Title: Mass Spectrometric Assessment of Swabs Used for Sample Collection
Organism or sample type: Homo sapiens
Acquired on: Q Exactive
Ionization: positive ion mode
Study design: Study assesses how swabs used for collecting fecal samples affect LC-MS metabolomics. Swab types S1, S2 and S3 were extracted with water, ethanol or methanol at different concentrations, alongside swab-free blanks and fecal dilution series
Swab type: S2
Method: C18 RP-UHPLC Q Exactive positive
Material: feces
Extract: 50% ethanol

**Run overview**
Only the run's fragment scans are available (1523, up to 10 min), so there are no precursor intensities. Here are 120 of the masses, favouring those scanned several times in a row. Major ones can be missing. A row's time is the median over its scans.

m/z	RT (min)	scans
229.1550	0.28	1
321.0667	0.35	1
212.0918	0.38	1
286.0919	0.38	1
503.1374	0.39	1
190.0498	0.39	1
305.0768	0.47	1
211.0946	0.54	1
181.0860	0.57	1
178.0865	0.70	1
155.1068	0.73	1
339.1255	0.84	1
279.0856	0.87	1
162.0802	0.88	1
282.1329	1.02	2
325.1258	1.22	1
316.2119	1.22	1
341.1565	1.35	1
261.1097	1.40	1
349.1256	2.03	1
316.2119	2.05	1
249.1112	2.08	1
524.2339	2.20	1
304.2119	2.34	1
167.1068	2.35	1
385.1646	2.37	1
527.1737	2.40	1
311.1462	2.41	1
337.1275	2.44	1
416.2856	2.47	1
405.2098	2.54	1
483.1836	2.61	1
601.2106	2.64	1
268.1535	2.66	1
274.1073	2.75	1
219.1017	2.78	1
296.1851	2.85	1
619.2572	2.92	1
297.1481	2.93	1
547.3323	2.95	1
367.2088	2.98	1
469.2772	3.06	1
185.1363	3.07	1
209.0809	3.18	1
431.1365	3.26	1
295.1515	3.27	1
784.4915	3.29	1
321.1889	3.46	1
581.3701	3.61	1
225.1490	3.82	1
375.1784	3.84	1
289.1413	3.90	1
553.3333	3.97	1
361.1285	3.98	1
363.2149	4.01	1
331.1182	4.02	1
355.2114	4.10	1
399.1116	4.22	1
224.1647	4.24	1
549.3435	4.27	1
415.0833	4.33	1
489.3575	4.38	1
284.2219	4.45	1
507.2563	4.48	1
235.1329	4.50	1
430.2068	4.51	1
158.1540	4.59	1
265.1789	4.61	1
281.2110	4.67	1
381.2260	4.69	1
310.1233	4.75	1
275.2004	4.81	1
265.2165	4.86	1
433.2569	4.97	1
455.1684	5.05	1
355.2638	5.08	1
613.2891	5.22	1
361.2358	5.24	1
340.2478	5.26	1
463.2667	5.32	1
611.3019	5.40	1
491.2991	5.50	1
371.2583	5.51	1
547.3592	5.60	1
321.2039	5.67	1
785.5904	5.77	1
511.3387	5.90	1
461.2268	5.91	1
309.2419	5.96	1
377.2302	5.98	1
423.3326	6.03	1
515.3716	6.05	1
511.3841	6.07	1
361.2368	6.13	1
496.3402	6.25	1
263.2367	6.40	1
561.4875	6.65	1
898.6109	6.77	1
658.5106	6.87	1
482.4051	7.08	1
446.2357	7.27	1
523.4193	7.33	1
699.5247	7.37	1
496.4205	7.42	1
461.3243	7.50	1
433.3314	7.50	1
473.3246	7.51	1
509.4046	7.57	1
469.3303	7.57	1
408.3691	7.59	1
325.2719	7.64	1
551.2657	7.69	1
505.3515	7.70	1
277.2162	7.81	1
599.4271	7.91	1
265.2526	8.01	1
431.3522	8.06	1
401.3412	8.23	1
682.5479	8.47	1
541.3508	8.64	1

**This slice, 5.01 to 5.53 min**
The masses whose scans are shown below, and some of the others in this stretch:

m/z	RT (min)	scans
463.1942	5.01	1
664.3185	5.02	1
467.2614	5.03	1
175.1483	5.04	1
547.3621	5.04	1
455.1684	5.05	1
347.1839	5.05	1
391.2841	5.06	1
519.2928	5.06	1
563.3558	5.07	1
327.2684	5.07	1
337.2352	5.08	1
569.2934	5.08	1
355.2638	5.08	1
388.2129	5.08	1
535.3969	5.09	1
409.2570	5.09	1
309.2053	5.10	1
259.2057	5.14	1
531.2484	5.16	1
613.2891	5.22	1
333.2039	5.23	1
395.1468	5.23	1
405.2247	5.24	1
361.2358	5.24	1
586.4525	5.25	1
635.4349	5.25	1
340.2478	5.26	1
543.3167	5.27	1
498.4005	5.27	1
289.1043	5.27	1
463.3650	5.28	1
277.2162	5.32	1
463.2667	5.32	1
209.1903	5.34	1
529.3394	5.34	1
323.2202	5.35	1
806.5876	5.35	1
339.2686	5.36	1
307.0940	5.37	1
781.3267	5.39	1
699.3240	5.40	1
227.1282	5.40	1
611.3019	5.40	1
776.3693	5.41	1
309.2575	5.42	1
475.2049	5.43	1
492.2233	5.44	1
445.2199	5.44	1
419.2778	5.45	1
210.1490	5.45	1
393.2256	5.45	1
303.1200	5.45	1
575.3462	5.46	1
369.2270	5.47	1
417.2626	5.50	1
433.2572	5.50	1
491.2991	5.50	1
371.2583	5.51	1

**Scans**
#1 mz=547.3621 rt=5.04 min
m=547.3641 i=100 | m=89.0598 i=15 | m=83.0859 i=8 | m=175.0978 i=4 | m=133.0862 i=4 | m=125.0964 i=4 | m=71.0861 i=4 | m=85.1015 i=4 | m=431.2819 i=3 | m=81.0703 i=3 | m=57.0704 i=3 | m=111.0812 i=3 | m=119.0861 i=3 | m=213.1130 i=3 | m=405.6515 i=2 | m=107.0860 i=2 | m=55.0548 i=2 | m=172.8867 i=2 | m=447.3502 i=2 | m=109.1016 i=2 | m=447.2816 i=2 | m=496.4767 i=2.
Tentative composition C32H51O7+. This scan alone may not settle the call. Confidence 0.74.
Ranked candidates for C32H50O7 [M+H]+:
CC(=O)OC(CC(C)C1=C2CC(O)C3C4(C)CCC(=O)C(C)(C)C4CCC3(C)C2(C)CC1OO)C1OC1(C)C (13%)
something else (87%)
Assigned peaks:
55.0548 C4H7+
57.0704 C4H9+
71.0861 C5H11+
81.0703 C6H9+
83.0859 C6H11+
85.1015 C6H13+
107.0860 C8H11+
109.1016 C8H13+
111.0812 C7H11O+
119.0861 C9H11+
125.0964 C8H13O+
213.1130 C11H17O4+
547.3641 precursor

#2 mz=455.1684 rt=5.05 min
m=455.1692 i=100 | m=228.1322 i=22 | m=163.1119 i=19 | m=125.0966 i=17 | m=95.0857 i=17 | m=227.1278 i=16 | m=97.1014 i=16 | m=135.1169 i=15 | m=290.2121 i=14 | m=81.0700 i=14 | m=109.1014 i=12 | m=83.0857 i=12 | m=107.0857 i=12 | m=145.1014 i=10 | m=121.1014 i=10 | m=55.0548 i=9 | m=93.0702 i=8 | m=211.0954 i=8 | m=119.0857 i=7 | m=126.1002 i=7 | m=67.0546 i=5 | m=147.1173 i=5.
Fragments with one fitting formula: 163.1119 C11H15O+, 147.1173 C11H15+, 145.1014 C11H13+, 135.1169 C10H15+, 125.0966 C8H13O+, 121.1014 C9H13+, 119.0857 C9H11+, 109.1014 C8H13+, 107.0857 C8H11+, 97.1014 C7H13+, 95.0857 C7H11+, 93.0702 C7H9+, 83.0857 C6H11+, 81.0700 C6H9+, 67.0546 C5H7+, 55.0548 C4H7+. Formula: undetermined. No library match.

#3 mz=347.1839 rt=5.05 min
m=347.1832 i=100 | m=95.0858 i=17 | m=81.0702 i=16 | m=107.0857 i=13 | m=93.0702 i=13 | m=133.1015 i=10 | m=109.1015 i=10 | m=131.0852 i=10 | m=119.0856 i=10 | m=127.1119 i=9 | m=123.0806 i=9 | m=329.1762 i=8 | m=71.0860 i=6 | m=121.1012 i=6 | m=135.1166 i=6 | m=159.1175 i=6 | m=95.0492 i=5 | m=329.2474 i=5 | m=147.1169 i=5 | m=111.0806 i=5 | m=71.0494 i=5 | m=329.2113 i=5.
C18H28NaO5+; most likely C18H28O5 as [M+Na]+. No structure assigned. Confidence 0.73.
Assigned peaks:
71.0494 C4H7O+
71.0860 C5H11+
81.0702 C6H9+
93.0702 C7H9+
95.0492 C6H7O+
95.0858 C7H11+
107.0857 C8H11+
109.1015 C8H13+
111.0806 C7H11O+
119.0856 C9H11+
121.1012 C9H13+
123.0806 C8H11O+
127.1119 C8H15O+
131.0852 C10H11+
133.1015 C10H13+
135.1166 C10H15+
147.1169 C11H15+
159.1175 C12H15+
347.1832 precursor

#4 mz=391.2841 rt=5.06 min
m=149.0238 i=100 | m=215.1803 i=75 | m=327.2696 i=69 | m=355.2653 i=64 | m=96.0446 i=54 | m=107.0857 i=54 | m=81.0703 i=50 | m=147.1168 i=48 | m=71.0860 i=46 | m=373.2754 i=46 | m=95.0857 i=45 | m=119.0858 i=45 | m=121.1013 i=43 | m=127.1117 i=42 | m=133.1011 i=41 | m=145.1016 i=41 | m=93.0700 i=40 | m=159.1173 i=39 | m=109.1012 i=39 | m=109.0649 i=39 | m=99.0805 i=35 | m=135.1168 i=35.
C24H39O4+; most likely C24H38O4 as [M+H]+. No structure assigned. Confidence 0.72. Class: Steroids and steroid derivatives.
Ranked candidates for C24H38O4 [M+H]+:
3beta-Hydroxy-11-oxo-5beta-cholan-24-oic Acid, CC(CCC(=O)O)C1CCC2C3CCC4CC(O)CCC4(C)C3C(=O)CC12C (7%)
7alpha-hydroxy-3-oxo-5beta-cholan-24-oate, CC(CCC(=O)O)C1CCC2C3C(O)CC4CC(=O)CCC4(C)C3CCC12C (5%)
12alpha-hydroxy-3-oxo-5beta-cholan-24-oate, CC(CCC(=O)O)C1CCC2C3CCC4CC(=O)CCC4(C)C3CC(O)C12C (4%)
something else (84%)
Assigned peaks:
71.0860 C5H11+
81.0703 C6H9+
93.0700 C7H9+
95.0857 C7H11+
99.0805 C6H11O+
107.0857 C8H11+
109.0649 C7H9O+
109.1012 C8H13+
119.0858 C9H11+
121.1013 C9H13+
127.1117 C8H15O+
133.1011 C10H13+
135.1168 C10H15+
145.1016 C11H13+
147.1168 C11H15+
149.0238 C8H5O3+
159.1173 C12H15+
215.1803 C16H23+
327.2696 C23H35O+ loss of CH2O2 + H2O
373.2754 C24H37O3+ loss of H2O

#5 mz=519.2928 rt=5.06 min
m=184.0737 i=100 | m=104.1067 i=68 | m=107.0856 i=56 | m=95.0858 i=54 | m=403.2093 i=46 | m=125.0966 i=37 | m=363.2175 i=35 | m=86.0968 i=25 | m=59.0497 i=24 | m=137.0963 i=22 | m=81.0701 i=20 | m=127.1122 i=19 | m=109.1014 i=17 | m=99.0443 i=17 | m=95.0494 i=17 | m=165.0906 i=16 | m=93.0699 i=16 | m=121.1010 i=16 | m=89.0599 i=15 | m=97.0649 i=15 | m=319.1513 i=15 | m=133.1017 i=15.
Fragments with one fitting formula: 137.0963 C9H13O+, 133.1017 C10H13+, 127.1122 C8H15O+, 125.0966 C8H13O+, 121.1010 C9H13+, 109.1014 C8H13+, 107.0856 C8H11+, 104.1067 C5H14NO+, 99.0443 C5H7O2+, 97.0649 C6H9O+, 95.0858 C7H11+, 95.0494 C6H7O+, 93.0699 C7H9+, 89.0599 C4H9O2+, 86.0968 C5H12N+, 81.0701 C6H9+, 59.0497 C3H7O+. Often a marker: 104.1067 (choline), 89.0599 (polyethylene glycol unit); isomers are possible. Formula: undetermined. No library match.

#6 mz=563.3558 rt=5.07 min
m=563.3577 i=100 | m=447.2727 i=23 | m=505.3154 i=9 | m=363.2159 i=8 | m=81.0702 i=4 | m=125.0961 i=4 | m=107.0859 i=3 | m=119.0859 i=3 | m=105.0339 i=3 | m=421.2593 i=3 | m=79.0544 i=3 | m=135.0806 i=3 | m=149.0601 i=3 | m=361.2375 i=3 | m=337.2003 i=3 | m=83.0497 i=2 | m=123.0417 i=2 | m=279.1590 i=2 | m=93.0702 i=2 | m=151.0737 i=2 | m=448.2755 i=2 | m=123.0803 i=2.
Tentative composition C30H52NaO8+. Confidence 0.57.
Assigned peaks:
79.0544 C6H7+
81.0702 C6H9+
83.0497 C5H7O+
93.0702 C7H9+
105.0339 C7H5O+
107.0859 C8H11+
119.0859 C9H11+
123.0417 C5H8NaO2+
123.0803 C8H11O+
125.0961 C8H13O+
135.0806 C9H11O+
149.0601 C9H9O2+
151.0737 C7H12NaO2+
279.1590 C16H23O4+
361.2375 C22H33O4+
421.2593 C24H37O6+
447.2727 C24H40NaO6+
563.3577 precursor

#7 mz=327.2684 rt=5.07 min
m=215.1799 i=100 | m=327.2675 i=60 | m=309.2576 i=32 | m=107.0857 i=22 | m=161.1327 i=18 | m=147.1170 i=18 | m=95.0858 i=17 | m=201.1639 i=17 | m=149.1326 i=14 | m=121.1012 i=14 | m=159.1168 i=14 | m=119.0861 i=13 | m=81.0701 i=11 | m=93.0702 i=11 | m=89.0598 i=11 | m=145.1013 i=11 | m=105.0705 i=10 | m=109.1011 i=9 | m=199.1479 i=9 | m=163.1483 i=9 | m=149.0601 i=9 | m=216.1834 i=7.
Composition C23H35O+; not identified further. Confidence 1.00. Class: Steroids and steroid derivatives.
Assigned peaks:
81.0701 C6H9+
93.0702 C7H9+
95.0858 C7H11+
105.0705 C8H9+
107.0857 C8H11+
109.1011 C8H13+
119.0861 C9H11+
121.1012 C9H13+
145.1013 C11H13+
147.1170 C11H15+
149.1326 C11H17+
159.1168 C12H15+
161.1327 C12H17+
163.1483 C12H19+
199.1479 C15H19+
201.1639 C15H21+
215.1799 C16H23+
309.2576 C23H33+ loss of H2O
327.2675 precursor

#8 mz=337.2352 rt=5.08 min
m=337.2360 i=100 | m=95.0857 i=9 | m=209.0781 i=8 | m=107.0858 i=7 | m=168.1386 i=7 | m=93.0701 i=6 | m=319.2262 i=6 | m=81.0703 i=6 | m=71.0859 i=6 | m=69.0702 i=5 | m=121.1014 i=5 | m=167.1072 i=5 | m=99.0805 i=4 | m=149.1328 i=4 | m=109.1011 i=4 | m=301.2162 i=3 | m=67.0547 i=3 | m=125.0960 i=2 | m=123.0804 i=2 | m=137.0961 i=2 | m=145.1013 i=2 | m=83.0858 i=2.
Tentative composition C18H34NaO4+. Confidence 0.56.
Assigned peaks:
67.0547 C5H7+
69.0702 C5H9+
71.0859 C5H11+
81.0703 C6H9+
83.0858 C6H11+
93.0701 C7H9+
95.0857 C7H11+
99.0805 C6H11O+
107.0858 C8H11+
109.1011 C8H13+
121.1014 C9H13+
123.0804 C8H11O+
125.0960 C8H13O+
137.0961 C9H13O+
145.1013 C11H13+
149.1328 C11H17+
167.1072 C10H15O2+
209.0781 C9H14NaO4+
337.2360 precursor

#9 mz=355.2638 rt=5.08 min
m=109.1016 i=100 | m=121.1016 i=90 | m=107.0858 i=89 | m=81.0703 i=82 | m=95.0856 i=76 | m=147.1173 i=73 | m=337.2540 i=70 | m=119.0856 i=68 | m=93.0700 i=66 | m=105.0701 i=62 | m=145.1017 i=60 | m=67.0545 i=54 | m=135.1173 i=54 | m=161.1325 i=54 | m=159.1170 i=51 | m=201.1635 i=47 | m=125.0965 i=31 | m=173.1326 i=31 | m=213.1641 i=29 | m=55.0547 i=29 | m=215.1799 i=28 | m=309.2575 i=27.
Elutes with scan 4, and the two masses fit one molecule, C24H38O4, as [M+H]+ there and [M+H-2H2O]+ here. That would make the ion C24H35O2+.
Assigned peaks:
55.0547 C4H7+
67.0545 C5H7+
81.0703 C6H9+
93.0700 C7H9+
95.0856 C7H11+
105.0701 C8H9+
107.0858 C8H11+
109.1016 C8H13+
119.0856 C9H11+
121.1016 C9H13+
125.0965 C8H13O+
135.1173 C10H15+
145.1017 C11H13+
147.1173 C11H15+
159.1170 C12H15+
161.1325 C12H17+
173.1326 C13H17+
201.1635 C15H21+
213.1641 C16H21+
215.1799 C16H23+
309.2575 C23H33+ loss of CH2O2
337.2540 C24H33O+ loss of H2O

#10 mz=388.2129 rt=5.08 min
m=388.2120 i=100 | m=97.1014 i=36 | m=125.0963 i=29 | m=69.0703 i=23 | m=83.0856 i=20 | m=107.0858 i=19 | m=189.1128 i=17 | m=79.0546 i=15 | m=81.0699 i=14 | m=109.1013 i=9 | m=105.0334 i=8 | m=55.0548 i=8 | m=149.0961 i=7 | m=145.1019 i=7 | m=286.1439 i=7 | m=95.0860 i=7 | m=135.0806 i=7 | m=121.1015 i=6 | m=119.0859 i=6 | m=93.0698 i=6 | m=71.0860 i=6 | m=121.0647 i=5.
Ranked ion formulas (unconfirmed): C22H30NO5+, score 0.76. If C22H30NO5+: assigned product ions: 286.1439 C17H20NO3+, 189.1128 C9H17O4+, 149.0961 C10H13O+, 145.1019 C11H13+, 135.0806 C9H11O+, 125.0963 C8H13O+, 121.1015 C9H13+, 121.0647 C8H9O+, 119.0859 C9H11+, 109.1013 C8H13+, 107.0858 C8H11+, 105.0334 C7H5O+, 97.1014 C7H13+, 95.0860 C7H11+, 93.0698 C7H9+, 83.0856 C6H11+, 81.0699 C6H9+, 79.0546 C6H7+, 71.0860 C5H11+, 69.0703 C5H9+, 55.0548 C4H7+. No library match.

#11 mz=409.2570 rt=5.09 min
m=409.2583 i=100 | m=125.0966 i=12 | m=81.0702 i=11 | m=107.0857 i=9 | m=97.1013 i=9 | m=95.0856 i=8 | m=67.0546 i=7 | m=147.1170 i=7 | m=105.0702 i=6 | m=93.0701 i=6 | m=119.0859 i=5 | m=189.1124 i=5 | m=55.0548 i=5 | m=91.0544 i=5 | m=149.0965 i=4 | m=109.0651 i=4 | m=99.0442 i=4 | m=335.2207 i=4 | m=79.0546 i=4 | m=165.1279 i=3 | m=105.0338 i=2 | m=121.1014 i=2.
Tentative composition C23H37O6+. This ion alone may not settle the call. Confidence 0.64.
Assigned peaks:
55.0548 C4H7+
67.0546 C5H7+
79.0546 C6H7+
81.0702 C6H9+
91.0544 C7H7+
93.0701 C7H9+
95.0856 C7H11+
97.1013 C7H13+
99.0442 C5H7O2+
105.0338 C7H5O+
105.0702 C8H9+
107.0857 C8H11+
109.0651 C7H9O+
119.0859 C9H11+
121.1014 C9H13+
125.0966 C8H13O+
147.1170 C11H15+
149.0965 C10H13O+
165.1279 C11H17O+
189.1124 C9H17O4+
409.2583 precursor

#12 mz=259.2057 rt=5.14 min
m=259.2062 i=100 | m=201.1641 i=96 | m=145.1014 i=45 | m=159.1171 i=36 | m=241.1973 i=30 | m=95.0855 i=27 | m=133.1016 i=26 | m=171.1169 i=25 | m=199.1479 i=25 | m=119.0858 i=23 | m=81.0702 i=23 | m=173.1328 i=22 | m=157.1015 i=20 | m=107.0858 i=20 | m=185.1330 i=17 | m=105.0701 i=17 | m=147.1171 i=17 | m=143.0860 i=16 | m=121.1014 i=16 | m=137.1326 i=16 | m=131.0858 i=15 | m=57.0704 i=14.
Composition C18H27O+; not identified further. Confidence 1.00.
Assigned peaks:
57.0704 C4H9+
81.0702 C6H9+
95.0855 C7H11+
105.0701 C8H9+
107.0858 C8H11+
119.0858 C9H11+
121.1014 C9H13+
131.0858 C10H11+
133.1016 C10H13+
137.1326 C10H17+
143.0860 C11H11+
145.1014 C11H13+
147.1171 C11H15+
157.1015 C12H13+
159.1171 C12H15+
171.1169 C13H15+ loss of C5H12O
173.1328 C13H17+ loss of C5H10O
185.1330 C14H17+ loss of C4H10O
199.1479 C15H19+ loss of C3H8O
201.1641 C15H21+ loss of C3H6O
259.2062 precursor

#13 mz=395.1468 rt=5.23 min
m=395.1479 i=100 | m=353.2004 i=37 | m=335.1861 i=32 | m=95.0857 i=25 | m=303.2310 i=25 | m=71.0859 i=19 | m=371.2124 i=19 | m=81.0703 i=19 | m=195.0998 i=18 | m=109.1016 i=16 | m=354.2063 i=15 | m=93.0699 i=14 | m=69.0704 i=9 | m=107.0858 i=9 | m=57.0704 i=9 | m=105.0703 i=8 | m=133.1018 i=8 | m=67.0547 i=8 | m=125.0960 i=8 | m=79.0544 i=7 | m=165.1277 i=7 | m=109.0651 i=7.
Tentative composition C21H24NaO6+. Confidence 0.58.
Assigned peaks:
57.0704 C4H9+
67.0547 C5H7+
69.0704 C5H9+
71.0859 C5H11+
79.0544 C6H7+
81.0703 C6H9+
93.0699 C7H9+
95.0857 C7H11+
105.0703 C8H9+
107.0858 C8H11+
109.0651 C7H9O+
109.1016 C8H13+
125.0960 C8H13O+
133.1018 C10H13+
165.1277 C11H17O+
195.0998 C9H16NaO3+
395.1479 precursor

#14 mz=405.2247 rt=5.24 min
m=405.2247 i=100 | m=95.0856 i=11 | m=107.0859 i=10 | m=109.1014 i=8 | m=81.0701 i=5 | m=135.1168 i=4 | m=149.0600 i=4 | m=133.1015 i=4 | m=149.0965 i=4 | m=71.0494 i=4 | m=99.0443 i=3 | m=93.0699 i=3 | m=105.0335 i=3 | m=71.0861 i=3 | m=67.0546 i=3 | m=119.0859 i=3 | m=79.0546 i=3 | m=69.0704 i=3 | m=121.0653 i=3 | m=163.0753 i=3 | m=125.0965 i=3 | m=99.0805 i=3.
Composition C21H34NaO6+; not identified further. Confidence 0.91.
Assigned peaks:
67.0546 C5H7+
69.0704 C5H9+
71.0494 C4H7O+
71.0861 C5H11+
79.0546 C6H7+
81.0701 C6H9+
93.0699 C7H9+
95.0856 C7H11+
99.0443 C5H7O2+
99.0805 C6H11O+
105.0335 C7H5O+
107.0859 C8H11+
109.1014 C8H13+
119.0859 C9H11+
121.0653 C8H9O+
125.0965 C8H13O+
133.1015 C10H13+
135.1168 C10H15+
149.0600 C9H9O2+
149.0965 C10H13O+
163.0753 C10H11O2+
405.2247 precursor

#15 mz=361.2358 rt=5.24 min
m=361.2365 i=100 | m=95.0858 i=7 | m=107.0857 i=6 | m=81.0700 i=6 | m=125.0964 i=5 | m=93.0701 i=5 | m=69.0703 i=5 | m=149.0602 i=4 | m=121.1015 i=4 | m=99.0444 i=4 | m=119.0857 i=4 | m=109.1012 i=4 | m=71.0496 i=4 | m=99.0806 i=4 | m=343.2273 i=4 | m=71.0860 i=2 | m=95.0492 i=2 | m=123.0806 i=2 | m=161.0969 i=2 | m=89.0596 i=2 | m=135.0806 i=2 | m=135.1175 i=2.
Composition C22H33O4+; not identified further. Confidence 0.97.
Assigned peaks:
69.0703 C5H9+
71.0496 C4H7O+
71.0860 C5H11+
81.0700 C6H9+
93.0701 C7H9+
95.0492 C6H7O+
95.0858 C7H11+
99.0444 C5H7O2+
99.0806 C6H11O+
107.0857 C8H11+
109.1012 C8H13+
119.0857 C9H11+
121.1015 C9H13+
123.0806 C8H11O+
125.0964 C8H13O+
135.0806 C9H11O+
135.1175 C10H15+
149.0602 C9H9O2+
161.0969 C11H13O+
343.2273 C22H31O3+ loss of H2O
361.2365 precursor

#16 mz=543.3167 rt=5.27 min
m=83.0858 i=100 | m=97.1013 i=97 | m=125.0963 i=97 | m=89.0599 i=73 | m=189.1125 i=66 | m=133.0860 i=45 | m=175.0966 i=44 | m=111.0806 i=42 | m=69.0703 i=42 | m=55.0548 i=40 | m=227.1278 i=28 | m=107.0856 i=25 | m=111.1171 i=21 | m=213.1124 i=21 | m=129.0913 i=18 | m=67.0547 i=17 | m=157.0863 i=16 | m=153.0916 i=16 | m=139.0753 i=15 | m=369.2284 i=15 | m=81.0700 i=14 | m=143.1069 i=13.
Tentative composition C28H47O10+. This ion alone may not settle the call. Confidence 0.87.
Assigned peaks:
55.0548 C4H7+
67.0547 C5H7+
69.0703 C5H9+
81.0700 C6H9+
83.0858 C6H11+
89.0599 C4H9O2+
97.1013 C7H13+
107.0856 C8H11+
111.0806 C7H11O+
111.1171 C8H15+
125.0963 C8H13O+
129.0913 C7H13O2+
133.0860 C6H13O3+
139.0753 C8H11O2+
143.1069 C8H15O2+
153.0916 C9H13O2+
157.0863 C8H13O3+
175.0966 C8H15O4+
189.1125 C9H17O4+
213.1124 C11H17O4+
227.1278 C12H19O4+
369.2284 C20H33O6+

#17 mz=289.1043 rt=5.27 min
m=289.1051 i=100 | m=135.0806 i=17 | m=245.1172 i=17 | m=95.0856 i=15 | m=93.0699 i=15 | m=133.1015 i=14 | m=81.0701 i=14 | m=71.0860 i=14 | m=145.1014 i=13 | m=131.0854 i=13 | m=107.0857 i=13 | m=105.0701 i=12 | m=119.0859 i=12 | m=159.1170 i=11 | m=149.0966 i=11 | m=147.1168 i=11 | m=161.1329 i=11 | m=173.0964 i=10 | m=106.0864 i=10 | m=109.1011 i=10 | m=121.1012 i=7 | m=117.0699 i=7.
C14H18NaO5+; most likely C14H18O5 as [M+Na]+. No structure assigned. Confidence 0.84.
Assigned peaks:
71.0860 C5H11+
81.0701 C6H9+
93.0699 C7H9+
95.0856 C7H11+
105.0701 C8H9+
107.0857 C8H11+
109.1011 C8H13+
117.0699 C9H9+
119.0859 C9H11+
121.1012 C9H13+
131.0854 C10H11+
133.1015 C10H13+
135.0806 C9H11O+
145.1014 C11H13+
147.1168 C11H15+
149.0966 C10H13O+
159.1170 C12H15+
161.1329 C12H17+
173.0964 C12H13O+
289.1051 precursor

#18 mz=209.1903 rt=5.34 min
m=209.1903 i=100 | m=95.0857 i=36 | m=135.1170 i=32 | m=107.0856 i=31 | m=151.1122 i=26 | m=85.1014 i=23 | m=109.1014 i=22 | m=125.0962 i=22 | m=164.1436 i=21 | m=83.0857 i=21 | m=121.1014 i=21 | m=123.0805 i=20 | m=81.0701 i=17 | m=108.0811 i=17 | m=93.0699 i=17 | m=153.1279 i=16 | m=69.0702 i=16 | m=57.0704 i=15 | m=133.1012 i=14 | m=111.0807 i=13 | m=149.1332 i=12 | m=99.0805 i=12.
Composition C14H25O+; not identified further. Confidence 1.00.
Assigned peaks:
57.0704 C4H9+
69.0702 C5H9+
81.0701 C6H9+
83.0857 C6H11+
85.1014 C6H13+
93.0699 C7H9+
95.0857 C7H11+
99.0805 C6H11O+
107.0856 C8H11+
109.1014 C8H13+
111.0807 C7H11O+ loss of C7H14
121.1014 C9H13+ loss of C5H12O
123.0805 C8H11O+ loss of C6H14
125.0962 C8H13O+ loss of C6H12
135.1170 C10H15+ loss of C4H10O
149.1332 C11H17+ loss of C3H8O
151.1122 C10H15O+ loss of C4H10
153.1279 C10H17O+ loss of C4H8
209.1903 precursor

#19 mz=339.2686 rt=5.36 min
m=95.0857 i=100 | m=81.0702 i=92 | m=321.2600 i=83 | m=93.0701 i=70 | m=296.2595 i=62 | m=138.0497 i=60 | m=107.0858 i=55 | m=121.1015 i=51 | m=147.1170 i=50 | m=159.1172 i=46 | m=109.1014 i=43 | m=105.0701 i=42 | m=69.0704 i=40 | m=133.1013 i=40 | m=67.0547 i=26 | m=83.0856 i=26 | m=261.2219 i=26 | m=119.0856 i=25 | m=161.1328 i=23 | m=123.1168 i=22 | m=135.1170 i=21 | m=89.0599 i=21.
Tentative composition C24H35O+. Confidence 0.73.
Assigned peaks:
67.0547 C5H7+
69.0704 C5H9+
81.0702 C6H9+
83.0856 C6H11+
93.0701 C7H9+
95.0857 C7H11+
105.0701 C8H9+
107.0858 C8H11+
109.1014 C8H13+
119.0856 C9H11+
121.1015 C9H13+
123.1168 C9H15+
133.1013 C10H13+
135.1170 C10H15+
147.1170 C11H15+
159.1172 C12H15+
161.1328 C12H17+
261.2219 C18H29O+ loss of C6H6

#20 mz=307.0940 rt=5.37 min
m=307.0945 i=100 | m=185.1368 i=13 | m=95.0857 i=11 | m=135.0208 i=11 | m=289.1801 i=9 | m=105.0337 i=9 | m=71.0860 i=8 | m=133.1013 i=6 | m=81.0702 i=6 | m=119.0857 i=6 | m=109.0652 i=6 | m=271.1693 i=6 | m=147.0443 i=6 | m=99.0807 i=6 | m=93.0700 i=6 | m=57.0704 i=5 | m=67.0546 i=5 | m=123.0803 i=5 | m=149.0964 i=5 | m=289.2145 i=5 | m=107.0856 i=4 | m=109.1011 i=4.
C17H16NaO4+; most likely C17H16O4 as [M+Na]+. No structure assigned. Confidence 0.76.
Assigned peaks:
57.0704 C4H9+
67.0546 C5H7+
71.0860 C5H11+
81.0702 C6H9+
93.0700 C7H9+
95.0857 C7H11+
99.0807 C6H11O+
105.0337 C7H5O+
107.0856 C8H11+
109.0652 C7H9O+
119.0857 C9H11+
123.0803 C8H11O+
133.1013 C10H13+
147.0443 C9H7O2+
149.0964 C10H13O+
307.0945 precursor

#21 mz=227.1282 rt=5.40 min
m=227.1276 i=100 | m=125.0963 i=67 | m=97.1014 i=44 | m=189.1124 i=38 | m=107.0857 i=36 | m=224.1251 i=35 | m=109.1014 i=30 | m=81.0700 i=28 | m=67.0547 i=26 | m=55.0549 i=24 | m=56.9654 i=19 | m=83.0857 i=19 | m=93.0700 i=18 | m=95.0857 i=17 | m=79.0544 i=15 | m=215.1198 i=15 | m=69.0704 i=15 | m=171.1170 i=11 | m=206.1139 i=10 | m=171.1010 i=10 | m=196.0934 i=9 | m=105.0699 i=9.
Tentative composition C12H19O4+. Confidence 0.90.
Assigned peaks:
55.0549 C4H7+
67.0547 C5H7+
69.0704 C5H9+
79.0544 C6H7+
81.0700 C6H9+
83.0857 C6H11+
93.0700 C7H9+
95.0857 C7H11+
97.1014 C7H13+
105.0699 C8H9+
107.0857 C8H11+
109.1014 C8H13+
125.0963 C8H13O+
171.1010 C9H15O3+ loss of C3H4O
189.1124 C9H17O4+ loss of C3H2
227.1276 precursor

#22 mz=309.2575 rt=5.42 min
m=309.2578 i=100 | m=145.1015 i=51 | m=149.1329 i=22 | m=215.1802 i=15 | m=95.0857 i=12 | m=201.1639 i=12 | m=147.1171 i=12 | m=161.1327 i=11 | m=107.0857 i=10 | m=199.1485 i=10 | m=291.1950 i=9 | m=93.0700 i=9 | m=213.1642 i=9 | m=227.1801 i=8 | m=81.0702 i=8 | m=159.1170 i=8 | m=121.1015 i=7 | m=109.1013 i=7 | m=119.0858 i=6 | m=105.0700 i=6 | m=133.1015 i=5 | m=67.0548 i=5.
Composition C23H33+; not identified further. Possibly formed in the source. Confidence 0.91.
Assigned peaks:
67.0548 C5H7+
81.0702 C6H9+
93.0700 C7H9+
95.0857 C7H11+
105.0700 C8H9+
107.0857 C8H11+
109.1013 C8H13+
119.0858 C9H11+
121.1015 C9H13+
133.1015 C10H13+
145.1015 C11H13+
147.1171 C11H15+
149.1329 C11H17+
159.1170 C12H15+
161.1327 C12H17+
199.1485 C15H19+
201.1639 C15H21+
213.1642 C16H21+ loss of C7H12
215.1802 C16H23+ loss of C7H10
227.1801 C17H23+ loss of C6H10
309.2578 precursor

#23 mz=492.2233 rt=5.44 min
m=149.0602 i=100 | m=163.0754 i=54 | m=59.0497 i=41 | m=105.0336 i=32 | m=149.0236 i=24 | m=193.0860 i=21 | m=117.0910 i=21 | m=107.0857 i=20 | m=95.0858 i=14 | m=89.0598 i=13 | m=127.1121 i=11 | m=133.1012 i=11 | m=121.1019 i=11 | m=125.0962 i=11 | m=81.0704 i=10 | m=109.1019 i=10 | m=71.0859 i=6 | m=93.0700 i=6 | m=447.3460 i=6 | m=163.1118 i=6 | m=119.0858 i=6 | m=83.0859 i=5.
C25H34NO9+; most likely C25H30O9 as [M+NH4]+. No structure assigned. Confidence 0.93. Class: Benzene and substituted derivatives.
Assigned peaks:
59.0497 C3H7O+
71.0859 C5H11+
81.0704 C6H9+
83.0859 C6H11+
89.0598 C4H9O2+
93.0700 C7H9+
95.0858 C7H11+
105.0336 C7H5O+
107.0857 C8H11+
109.1019 C8H13+
117.0910 C6H13O2+
119.0858 C9H11+
121.1019 C9H13+
125.0962 C8H13O+
127.1121 C8H15O+
133.1012 C10H13+
149.0236 C8H5O3+
149.0602 C9H9O2+
163.0754 C10H11O2+
163.1118 C11H15O+
193.0860 C11H13O3+

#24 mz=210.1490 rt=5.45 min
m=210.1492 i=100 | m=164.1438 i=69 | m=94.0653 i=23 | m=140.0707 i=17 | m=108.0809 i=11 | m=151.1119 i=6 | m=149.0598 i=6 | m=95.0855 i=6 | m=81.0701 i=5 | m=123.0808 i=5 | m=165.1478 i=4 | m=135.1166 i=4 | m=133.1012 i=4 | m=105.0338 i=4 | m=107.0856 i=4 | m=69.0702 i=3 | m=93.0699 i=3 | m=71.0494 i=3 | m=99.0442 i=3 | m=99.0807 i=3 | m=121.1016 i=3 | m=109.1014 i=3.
C12H20NO2+; most likely C12H19NO2 as [M+H]+. No structure assigned. Confidence 0.96.
Assigned peaks:
69.0702 C5H9+
71.0494 C4H7O+
81.0701 C6H9+
93.0699 C7H9+
94.0653 C6H8N+
95.0855 C7H11+
99.0442 C5H7O2+
99.0807 C6H11O+
105.0338 C7H5O+
107.0856 C8H11+
108.0809 C7H10N+
109.1014 C8H13+
121.1016 C9H13+ loss of C3H7NO2
123.0808 C8H11O+ loss of C4H9NO
133.1012 C10H13+ loss of C2H7NO2
135.1166 C10H15+ loss of C2H5NO2
140.0707 C7H10NO2+ loss of C5H10
151.1119 C10H15O+ loss of C2H5NO
164.1438 C11H18N+ loss of CH2O2
210.1492 precursor

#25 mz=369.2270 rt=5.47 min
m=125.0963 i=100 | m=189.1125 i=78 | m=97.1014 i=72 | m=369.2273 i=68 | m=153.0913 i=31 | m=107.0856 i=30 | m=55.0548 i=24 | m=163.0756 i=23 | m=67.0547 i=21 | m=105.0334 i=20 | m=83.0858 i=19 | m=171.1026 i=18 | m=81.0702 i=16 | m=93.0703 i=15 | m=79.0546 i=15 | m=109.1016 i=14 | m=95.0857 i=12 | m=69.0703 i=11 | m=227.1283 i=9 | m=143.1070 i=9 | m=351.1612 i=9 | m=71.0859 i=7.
Composition C20H33O6+; not identified further. Confidence 0.98.
Assigned peaks:
55.0548 C4H7+
67.0547 C5H7+
69.0703 C5H9+
71.0859 C5H11+
79.0546 C6H7+
81.0702 C6H9+
83.0858 C6H11+
93.0703 C7H9+
95.0857 C7H11+
97.1014 C7H13+
105.0334 C7H5O+
107.0856 C8H11+
109.1016 C8H13+
125.0963 C8H13O+
143.1070 C8H15O2+
153.0913 C9H13O2+
163.0756 C10H11O2+
171.1026 C9H15O3+
189.1125 C9H17O4+
227.1283 C12H19O4+
369.2273 precursor

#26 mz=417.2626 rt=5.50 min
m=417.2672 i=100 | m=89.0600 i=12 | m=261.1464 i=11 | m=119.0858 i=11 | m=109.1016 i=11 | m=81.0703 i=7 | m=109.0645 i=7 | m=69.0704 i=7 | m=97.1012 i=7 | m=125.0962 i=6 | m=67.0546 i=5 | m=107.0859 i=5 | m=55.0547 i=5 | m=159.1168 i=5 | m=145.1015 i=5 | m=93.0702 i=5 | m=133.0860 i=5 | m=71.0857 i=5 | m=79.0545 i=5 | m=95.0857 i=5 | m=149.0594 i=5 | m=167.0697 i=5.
Fragments with one fitting formula: 159.1168 C12H15+, 145.1015 C11H13+, 133.0860 C6H13O3+, 125.0962 C8H13O+, 119.0858 C9H11+, 109.1016 C8H13+, 107.0859 C8H11+, 97.1012 C7H13+, 95.0857 C7H11+, 93.0702 C7H9+, 89.0600 C4H9O2+, 81.0703 C6H9+, 79.0545 C6H7+, 71.0857 C5H11+, 69.0704 C5H9+, 67.0546 C5H7+, 55.0547 C4H7+. Often a marker: 133.0860 (polyethylene glycol unit), 89.0600 (polyethylene glycol unit); isomers are possible. Formula: undetermined. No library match. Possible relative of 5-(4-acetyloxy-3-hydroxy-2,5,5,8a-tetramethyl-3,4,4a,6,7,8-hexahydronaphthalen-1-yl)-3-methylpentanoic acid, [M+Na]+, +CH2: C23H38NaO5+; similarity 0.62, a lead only.

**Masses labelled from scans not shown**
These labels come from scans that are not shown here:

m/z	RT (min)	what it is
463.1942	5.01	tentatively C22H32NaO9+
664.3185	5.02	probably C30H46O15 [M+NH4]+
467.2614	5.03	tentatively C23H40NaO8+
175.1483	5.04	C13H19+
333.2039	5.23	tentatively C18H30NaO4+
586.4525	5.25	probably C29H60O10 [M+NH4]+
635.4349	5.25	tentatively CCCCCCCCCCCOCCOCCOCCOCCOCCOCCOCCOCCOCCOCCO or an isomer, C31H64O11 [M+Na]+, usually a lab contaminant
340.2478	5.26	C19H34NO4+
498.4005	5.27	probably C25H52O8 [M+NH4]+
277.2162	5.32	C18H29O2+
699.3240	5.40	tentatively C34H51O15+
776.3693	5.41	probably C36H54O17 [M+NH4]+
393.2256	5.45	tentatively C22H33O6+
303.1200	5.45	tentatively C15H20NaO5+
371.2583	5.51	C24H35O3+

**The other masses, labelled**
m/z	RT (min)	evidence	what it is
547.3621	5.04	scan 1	tentatively C32H51O7+
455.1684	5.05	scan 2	unlabelled
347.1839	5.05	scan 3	probably C18H28O5 [M+Na]+
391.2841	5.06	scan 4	probably C24H38O4 [M+H]+
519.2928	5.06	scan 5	unlabelled
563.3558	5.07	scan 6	tentatively C30H52NaO8+
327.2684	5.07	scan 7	C23H35O+
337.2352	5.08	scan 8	tentatively C18H34NaO4+
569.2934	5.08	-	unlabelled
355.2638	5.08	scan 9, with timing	probably [M+H-2H2O]+ of the molecule that gives 391.2841 (C24H38O4)
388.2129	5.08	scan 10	unlabelled
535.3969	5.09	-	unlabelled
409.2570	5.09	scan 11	tentatively C23H37O6+
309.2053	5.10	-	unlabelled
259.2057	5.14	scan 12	C18H27O+
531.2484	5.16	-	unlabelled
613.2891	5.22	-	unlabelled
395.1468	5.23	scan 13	tentatively C21H24NaO6+
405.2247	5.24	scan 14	C21H34NaO6+
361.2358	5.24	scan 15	C22H33O4+
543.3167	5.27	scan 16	tentatively C28H47O10+
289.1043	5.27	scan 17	probably C14H18O5 [M+Na]+
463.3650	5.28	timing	probably [M+H-H2O]+ of the molecule that gives 498.4005 (C25H52O8)
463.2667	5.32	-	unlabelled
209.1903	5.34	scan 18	C14H25O+
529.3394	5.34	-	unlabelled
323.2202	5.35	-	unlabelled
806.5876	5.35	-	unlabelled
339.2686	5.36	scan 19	tentatively C24H35O+
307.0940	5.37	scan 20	probably C17H16O4 [M+Na]+
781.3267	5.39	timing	probably [M+Na]+ of the molecule that gives 776.3693 (C36H54O17)
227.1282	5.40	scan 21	tentatively C12H19O4+
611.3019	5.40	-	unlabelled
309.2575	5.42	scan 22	probably C23H33+
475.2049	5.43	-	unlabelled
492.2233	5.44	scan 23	probably C25H30O9 [M+NH4]+
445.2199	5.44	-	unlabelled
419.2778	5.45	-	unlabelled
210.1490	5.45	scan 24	probably C12H19NO2 [M+H]+
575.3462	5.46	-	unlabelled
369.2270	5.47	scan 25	C20H33O6+
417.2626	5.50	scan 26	unlabelled
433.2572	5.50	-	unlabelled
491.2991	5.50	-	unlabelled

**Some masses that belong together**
- At 5.06 min, 2 masses probably come from one molecule, C24H38O4: 391.2841 [M+H]+ and 355.2638 [M+H-2H2O]+.
- At 5.27 min, 2 masses probably come from one molecule, C25H52O8: 498.4005 [M+NH4]+ and 463.3650 [M+H-H2O]+.
- At 5.41 min, 2 masses probably come from one molecule, C36H54O17: 776.3693 [M+NH4]+ and 781.3267 [M+Na]+.